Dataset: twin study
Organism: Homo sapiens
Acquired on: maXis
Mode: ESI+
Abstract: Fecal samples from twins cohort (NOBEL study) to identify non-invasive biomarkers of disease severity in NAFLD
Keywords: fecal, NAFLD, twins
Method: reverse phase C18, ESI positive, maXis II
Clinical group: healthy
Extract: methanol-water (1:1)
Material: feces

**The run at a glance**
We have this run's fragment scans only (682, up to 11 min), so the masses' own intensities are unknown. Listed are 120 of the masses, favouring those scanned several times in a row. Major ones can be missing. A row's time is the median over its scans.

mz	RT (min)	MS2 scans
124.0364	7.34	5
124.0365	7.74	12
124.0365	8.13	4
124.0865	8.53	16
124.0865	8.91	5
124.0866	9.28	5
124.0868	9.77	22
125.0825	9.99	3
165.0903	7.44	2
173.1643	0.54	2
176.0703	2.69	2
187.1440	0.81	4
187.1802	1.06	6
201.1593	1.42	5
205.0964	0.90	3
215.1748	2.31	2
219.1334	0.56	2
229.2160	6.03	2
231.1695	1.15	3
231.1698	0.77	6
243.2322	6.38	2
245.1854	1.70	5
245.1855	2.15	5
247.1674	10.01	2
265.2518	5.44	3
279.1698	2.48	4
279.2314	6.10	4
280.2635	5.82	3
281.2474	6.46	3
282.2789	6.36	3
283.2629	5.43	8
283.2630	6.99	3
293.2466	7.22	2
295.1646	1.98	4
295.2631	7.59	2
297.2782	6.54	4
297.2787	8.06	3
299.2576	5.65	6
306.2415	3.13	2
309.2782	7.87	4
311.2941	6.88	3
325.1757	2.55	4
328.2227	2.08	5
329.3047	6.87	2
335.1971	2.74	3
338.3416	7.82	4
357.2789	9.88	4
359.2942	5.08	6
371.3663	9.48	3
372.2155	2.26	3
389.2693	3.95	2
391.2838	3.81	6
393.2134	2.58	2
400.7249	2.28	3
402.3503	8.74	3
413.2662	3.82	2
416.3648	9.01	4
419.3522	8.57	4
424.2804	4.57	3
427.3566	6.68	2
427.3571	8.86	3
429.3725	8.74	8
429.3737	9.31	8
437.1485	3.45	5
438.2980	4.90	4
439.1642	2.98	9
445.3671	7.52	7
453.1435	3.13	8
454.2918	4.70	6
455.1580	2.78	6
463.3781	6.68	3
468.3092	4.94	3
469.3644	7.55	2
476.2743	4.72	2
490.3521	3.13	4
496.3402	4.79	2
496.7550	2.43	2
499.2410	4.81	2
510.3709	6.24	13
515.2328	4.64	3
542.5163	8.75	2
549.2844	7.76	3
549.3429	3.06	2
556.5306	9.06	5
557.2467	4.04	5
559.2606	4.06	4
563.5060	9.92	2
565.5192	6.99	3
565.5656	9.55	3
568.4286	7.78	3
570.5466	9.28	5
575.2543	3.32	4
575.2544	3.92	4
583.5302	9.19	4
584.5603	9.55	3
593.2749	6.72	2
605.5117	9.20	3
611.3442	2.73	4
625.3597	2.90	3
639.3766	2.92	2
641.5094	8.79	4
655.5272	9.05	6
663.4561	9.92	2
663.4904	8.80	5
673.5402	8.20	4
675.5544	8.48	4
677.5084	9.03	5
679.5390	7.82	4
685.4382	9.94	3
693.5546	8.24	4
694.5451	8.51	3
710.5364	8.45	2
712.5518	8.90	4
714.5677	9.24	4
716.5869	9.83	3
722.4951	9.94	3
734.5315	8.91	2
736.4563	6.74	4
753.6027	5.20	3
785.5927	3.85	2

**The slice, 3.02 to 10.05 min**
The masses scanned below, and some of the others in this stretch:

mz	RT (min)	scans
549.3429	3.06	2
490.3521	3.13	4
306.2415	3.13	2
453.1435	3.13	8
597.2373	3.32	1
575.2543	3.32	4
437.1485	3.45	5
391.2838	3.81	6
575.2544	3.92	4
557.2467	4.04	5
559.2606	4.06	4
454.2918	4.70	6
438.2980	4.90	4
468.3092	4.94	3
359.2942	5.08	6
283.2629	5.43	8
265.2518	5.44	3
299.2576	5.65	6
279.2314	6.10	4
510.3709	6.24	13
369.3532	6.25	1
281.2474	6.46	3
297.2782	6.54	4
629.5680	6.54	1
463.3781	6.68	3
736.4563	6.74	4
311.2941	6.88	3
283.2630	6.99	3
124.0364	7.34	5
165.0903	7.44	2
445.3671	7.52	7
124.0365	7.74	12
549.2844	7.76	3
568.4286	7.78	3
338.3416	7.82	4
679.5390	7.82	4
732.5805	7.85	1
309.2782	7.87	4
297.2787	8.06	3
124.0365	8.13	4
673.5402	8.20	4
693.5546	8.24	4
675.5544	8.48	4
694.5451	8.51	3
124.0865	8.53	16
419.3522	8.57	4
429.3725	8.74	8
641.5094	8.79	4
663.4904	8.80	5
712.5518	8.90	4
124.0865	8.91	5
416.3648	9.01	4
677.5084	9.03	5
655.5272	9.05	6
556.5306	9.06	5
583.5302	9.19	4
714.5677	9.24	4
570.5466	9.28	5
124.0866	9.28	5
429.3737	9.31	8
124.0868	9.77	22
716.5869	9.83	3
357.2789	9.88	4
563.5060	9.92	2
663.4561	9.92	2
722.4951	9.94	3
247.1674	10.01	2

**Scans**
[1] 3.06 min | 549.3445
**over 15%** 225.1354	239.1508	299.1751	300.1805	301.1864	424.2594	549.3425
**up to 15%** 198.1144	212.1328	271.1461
Likely formula C32H44N4O4 ([M+H]+, ion C32H45N4O4+). This scan alone may not settle the call. Confidence 0.80.
Assigned peaks: 198.1144 C13H14N2+• | 225.1354 C12H19NO3+• | 271.1461 C21H19+ | 299.1751 C18H23N2O2+ | 300.1805 C18H24N2O2+• | 301.1864 C13H25N4O4+ | 549.3425 C32H45N4O4+ precursor

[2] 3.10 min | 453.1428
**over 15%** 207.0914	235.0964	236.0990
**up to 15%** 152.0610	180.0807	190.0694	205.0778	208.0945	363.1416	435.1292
Tentative composition C22H22ClN6O3+. Confidence 0.58.
Structure candidates for C22H21ClN6O3 [M+H]+, most likely first: O=Cc1c(Cl)nc(C(O)CCCO)n1Cc1ccc(-c2ccccc2-c2nn[nH]n2)cc1 (in silico): 4% | CCC(O)Cc1nc(Cl)c(C(=O)O)n1Cc1ccc(-c2ccccc2-c2nn[nH]n2)cc1 (in silico): 3% | CCCC(O)c1nc(Cl)c(C(=O)O)n1Cc1ccc(-c2ccccc2-c2nn[nH]n2)cc1 (in silico): 3% | none of these: 90%
Assigned peaks: 180.0807 C13H10N+ | 205.0778 C13H14Cl+ | 235.0964 C14H11N4+ | 363.1416 C20H19N4O3+ (loss of C2H3ClN2) | 435.1292 C22H20ClN6O2+ (loss of H2O)

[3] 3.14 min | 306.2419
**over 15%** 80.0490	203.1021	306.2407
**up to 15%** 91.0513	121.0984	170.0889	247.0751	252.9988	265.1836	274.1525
Tentative composition C19H32NO2+.

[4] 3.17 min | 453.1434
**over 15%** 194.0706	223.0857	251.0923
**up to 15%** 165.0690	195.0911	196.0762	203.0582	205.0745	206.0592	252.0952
Likely formula C22H21ClN6O3 ([M+H]+, ion C22H22ClN6O3+). Confidence 0.92.
Structure candidates for C22H21ClN6O3 [M+H]+, most likely first: CCCCc1nc(Cl)c(C(=O)O)n1Cc1ccc(-c2ccccc2-c2nn[nH]n2)c(O)c1 (in silico): 9% | CCCCc1nc(Cl)c(C(=O)O)n1Cc1ccc(-c2ccc(O)cc2-c2nn[nH]n2)cc1: 8% | CCCCc1nc(Cl)c(C(=O)O)n1Cc1ccc(-c2cc(O)ccc2-c2nn[nH]n2)cc1 (in silico): 4% | none of these: 79%
Assigned peaks: 165.0690 C13H9+ | 194.0706 C12H8N3+ | 195.0911 C13H11N2+ | 196.0762 C13H10NO+ | 203.0582 C8H12ClN2O2+ | 205.0745 C14H9N2+ | 206.0592 C14H8NO+ | 223.0857 C14H11N2O+

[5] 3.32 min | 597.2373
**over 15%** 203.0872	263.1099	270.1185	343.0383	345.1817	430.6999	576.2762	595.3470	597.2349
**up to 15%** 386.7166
The ion is C33H35FN2NaO6+. Confidence 0.98. Likely class: Pyrroles. This ion alone may not settle the call.
Assigned peaks: 263.1099 C18H14FN+• | 597.2349 C33H35FN2NaO6+ precursor

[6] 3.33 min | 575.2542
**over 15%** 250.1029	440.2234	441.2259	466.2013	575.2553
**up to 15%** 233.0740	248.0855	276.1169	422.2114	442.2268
[M+H]+ of C33H35FN2O6. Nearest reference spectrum para-Hydroxyatorvastatin, CC(C)c1c(C(=O)Nc2ccc(O)cc2)c(-c2ccccc2)c(-c2ccc(F)cc2)n1CCC(O)CC(O)CC(=O)O; the fit is partial, so an isomer is as likely. The spectrum does not separate it from ortho-Hydroxyatorvastatin (CC(C)c1c(C(=O)Nc2ccccc2O)c(-c2ccccc2)c(-c2ccc(F)cc2)n1CCC(O)CC(O)CC(=O)O).
Assigned peaks: 250.1029 C17H13FN+ | 276.1169 C19H15FN+ | 575.2553 C33H36FN2O6+ precursor

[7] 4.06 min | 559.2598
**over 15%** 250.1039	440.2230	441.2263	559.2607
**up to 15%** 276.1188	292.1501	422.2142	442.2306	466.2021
Likely formula C33H35FN2O5 ([M+H]+, ion C33H36FN2O5+). Confidence 0.98.
Assigned peaks: 276.1188 C19H15FN+ | 292.1501 C20H19FN+ | 559.2607 C33H36FN2O5+ precursor

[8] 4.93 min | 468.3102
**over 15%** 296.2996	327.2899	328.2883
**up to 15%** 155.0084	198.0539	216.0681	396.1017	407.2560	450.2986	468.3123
Lipid: LPE 17:0 (C22H46NO7P, [M+H]+).
Assigned peaks: 327.2899 C20H39O3+ (loss of C2H8NO4P) | 407.2560 C20H40O6P+ (loss of C2H7NO) | 450.2986 C22H45NO6P+ (loss of H2O) | 468.3123 C22H47NO7P+ precursor

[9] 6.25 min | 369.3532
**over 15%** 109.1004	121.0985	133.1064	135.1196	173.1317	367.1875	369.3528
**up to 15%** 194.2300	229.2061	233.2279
Fragments with one fitting formula: 173.1317 C13H17+, 109.1004 C8H13+. No confident formula. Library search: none.

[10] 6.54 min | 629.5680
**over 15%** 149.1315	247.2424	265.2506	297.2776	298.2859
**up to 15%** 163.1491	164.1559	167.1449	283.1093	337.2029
The ion is C38H77O6+. Confidence 0.96.
Assigned peaks: 149.1315 C11H17+ | 247.2424 C18H31+ | 265.2506 C18H33O+ | 297.2776 C19H37O2+

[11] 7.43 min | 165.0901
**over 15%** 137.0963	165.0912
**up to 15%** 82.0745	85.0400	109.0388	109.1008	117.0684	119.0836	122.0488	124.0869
Likely formula C10H12O2 ([M+H]+, ion C10H13O2+). Confidence 0.95.
Structure candidates for C10H12O2 [M+H]+, most likely first: CC1=C2CCC(C)C=C2OC1=O: 41% | 3a-methyl-3,5,6,7-tetrahydroindene-2,4-dione, CC12CC(=O)C=C1CCCC2=O: 7% | 2-methyl-4,5,6,7-tetrahydroindene-1,3-dione, CC1C(=O)C2=C(CCCC2)C1=O: 3% | none of these: 49%
Assigned peaks: 109.1008 C8H13+ (loss of C2O2) | 117.0684 C9H9+ (loss of CH4O2) | 137.0963 C9H13O+ (loss of CO) | 165.0912 C10H13O2+ precursor

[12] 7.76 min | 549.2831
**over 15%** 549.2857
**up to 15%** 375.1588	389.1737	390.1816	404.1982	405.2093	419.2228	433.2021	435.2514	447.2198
No confident formula. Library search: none.

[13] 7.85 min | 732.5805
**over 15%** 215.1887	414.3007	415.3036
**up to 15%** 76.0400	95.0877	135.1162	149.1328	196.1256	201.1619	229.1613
Tentative composition C44H78NO7+. This scan alone may not settle the call. Confidence 0.76.
Assigned peaks: 135.1162 C10H15+ | 149.1328 C11H17+ | 201.1619 C15H21+ | 414.3007 C26H40NO3+

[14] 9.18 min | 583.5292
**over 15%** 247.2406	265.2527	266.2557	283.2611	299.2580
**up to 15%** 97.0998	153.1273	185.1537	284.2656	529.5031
Likely formula C36H70O5 ([M+H]+, ion C36H71O5+). Confidence 0.95.
Structure candidates for C36H70O5 [M+H]+, most likely first: 12-(12-hydroxyoctadecanoyloxy)octadecanoic acid, CCCCCCC(O)CCCCCCCCCCC(=O)OC(CCCCCC)CCCCCCCCCCC(=O)O: 13% | 12-(7-hydroxyoctadecanoyloxy)octadecanoic acid, CCCCCCCCCCCC(O)CCCCCC(=O)OC(CCCCCC)CCCCCCCCCCC(=O)O: 6% | none of these: 81%
Assigned peaks: 97.0998 C7H13+ | 153.1273 C10H17O+ | 185.1537 C11H21O2+ | 247.2406 C18H31+ | 265.2527 C18H33O+ | 283.2611 C18H35O2+ | 299.2580 C18H35O3+

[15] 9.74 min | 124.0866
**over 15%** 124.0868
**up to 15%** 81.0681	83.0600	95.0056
The ion is C6H10N3+. This scan alone may not settle the call.

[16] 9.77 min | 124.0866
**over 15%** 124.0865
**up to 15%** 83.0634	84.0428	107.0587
Tentative composition C6H10N3+. This scan alone may not settle the call.

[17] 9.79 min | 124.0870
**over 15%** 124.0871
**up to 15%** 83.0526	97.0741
Tentative composition C6H10N3+. This scan alone may not settle the call.

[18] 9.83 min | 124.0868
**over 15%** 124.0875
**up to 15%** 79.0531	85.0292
Tentative composition C6H10N3+.

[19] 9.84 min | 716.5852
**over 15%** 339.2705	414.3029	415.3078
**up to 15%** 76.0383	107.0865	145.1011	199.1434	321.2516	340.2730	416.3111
The ion is C44H78NO6+. This scan alone may not settle the call.

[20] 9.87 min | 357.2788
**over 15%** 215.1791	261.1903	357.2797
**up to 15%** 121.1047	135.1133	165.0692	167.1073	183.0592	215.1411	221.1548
Tentative composition C24H37O2+.

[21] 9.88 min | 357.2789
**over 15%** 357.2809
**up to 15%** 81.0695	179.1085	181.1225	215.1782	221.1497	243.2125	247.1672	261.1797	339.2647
Fragments with one fitting formula: 81.0695 C6H9+. No confident formula. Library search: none.

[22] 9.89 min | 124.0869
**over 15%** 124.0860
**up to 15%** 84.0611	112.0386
The ion is C6H10N3+. This scan alone may not settle the call.

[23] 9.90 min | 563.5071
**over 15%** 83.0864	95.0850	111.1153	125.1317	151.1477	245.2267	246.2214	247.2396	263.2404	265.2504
Fragments with one fitting formula: 151.1477 C11H19+, 125.1317 C9H17+, 95.0850 C7H11+. No confident formula. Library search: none.

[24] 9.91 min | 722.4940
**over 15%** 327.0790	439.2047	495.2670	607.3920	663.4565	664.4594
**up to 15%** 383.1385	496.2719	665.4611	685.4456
Tentative composition C44H69NO5P+.

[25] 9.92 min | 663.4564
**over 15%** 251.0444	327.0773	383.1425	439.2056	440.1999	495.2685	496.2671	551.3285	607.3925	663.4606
Losses from the precursor: C4H8 to 607.3925. Formula candidates: C37H63N2O8+ 0.10. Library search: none.

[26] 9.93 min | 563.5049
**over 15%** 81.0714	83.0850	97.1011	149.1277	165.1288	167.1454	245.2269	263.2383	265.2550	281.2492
Tentative composition C36H67O4+.

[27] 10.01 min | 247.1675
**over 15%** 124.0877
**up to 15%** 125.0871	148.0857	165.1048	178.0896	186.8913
Tentative composition C12H19N6+. This scan alone may not settle the call.

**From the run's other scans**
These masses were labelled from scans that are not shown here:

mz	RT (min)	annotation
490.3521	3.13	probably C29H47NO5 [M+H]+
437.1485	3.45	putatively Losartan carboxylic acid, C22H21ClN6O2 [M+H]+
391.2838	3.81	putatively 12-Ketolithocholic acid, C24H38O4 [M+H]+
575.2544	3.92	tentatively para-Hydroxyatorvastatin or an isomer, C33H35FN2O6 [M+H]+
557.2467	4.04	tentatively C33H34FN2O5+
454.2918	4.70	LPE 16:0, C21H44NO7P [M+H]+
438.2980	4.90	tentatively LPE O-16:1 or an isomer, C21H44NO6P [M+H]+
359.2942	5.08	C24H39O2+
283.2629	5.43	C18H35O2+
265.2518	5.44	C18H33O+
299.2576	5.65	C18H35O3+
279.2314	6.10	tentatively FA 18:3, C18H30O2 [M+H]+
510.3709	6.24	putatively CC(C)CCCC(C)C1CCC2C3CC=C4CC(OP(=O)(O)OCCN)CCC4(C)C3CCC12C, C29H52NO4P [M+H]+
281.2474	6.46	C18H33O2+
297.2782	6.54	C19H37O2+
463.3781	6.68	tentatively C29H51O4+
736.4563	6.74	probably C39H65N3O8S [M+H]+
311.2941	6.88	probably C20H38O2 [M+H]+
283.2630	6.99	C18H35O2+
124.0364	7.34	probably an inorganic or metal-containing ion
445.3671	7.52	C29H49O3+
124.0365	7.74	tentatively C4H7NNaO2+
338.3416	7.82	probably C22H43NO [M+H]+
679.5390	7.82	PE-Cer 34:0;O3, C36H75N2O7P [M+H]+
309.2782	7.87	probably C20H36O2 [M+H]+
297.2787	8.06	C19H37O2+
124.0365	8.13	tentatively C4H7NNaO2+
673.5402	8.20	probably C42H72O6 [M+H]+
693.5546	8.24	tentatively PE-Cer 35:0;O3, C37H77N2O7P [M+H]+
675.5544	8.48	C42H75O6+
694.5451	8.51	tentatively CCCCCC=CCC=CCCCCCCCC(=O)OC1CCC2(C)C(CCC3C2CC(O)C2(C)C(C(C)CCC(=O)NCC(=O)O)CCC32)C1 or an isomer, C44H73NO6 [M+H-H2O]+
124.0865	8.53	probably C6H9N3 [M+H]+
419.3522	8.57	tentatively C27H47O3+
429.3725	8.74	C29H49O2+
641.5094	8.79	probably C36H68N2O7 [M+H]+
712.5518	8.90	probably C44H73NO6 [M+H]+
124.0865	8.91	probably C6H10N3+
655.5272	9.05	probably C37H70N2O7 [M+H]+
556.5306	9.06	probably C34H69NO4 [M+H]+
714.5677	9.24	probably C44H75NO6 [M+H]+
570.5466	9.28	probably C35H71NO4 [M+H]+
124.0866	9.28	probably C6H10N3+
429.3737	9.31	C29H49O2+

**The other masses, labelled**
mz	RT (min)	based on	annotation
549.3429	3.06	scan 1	probably C32H44N4O4 [M+H]+
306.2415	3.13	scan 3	tentatively C19H32NO2+
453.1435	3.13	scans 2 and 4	probably C22H21ClN6O3 [M+H]+
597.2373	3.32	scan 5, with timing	probably [M+Na]+ of the molecule that gives 575.2543 (tentatively para-Hydroxyatorvastatin or an isomer)
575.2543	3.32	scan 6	tentatively para-Hydroxyatorvastatin or an isomer, C33H35FN2O6 [M+H]+
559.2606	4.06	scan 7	probably C33H35FN2O5 [M+H]+
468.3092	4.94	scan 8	LPE 17:0, C22H46NO7P [M+H]+
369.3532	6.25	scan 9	not assigned
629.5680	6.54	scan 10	C38H77O6+
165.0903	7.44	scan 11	probably C10H12O2 [M+H]+
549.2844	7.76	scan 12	not assigned
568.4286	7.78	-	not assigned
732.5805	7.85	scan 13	tentatively C44H78NO7+
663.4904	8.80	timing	probably [M+Na]+ of the molecule that gives 641.5094 (C36H68N2O7)
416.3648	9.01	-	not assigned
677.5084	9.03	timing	probably [M+Na]+ of the molecule that gives 655.5272 (C37H70N2O7)
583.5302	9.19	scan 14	probably C36H70O5 [M+H]+
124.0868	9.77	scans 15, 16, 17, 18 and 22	probably C6H10N3+
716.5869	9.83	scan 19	probably C44H78NO6+
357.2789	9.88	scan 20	tentatively C24H37O2+
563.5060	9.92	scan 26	tentatively C36H67O4+
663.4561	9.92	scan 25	not assigned
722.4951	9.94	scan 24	tentatively C44H69NO5P+
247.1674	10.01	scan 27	tentatively C12H19N6+

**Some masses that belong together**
- At 3.32 min, 2 masses probably come from one molecule, tentatively para-Hydroxyatorvastatin or an isomer (C33H35FN2O6): 575.2543 [M+H]+ and 597.2373 [M+Na]+.
- At 8.79 min, 2 masses probably come from one molecule, C36H68N2O7: 641.5094 [M+H]+ and 663.4904 [M+Na]+.
- At 9.05 min, 2 masses probably come from one molecule, C37H70N2O7: 655.5272 [M+H]+ and 677.5084 [M+Na]+.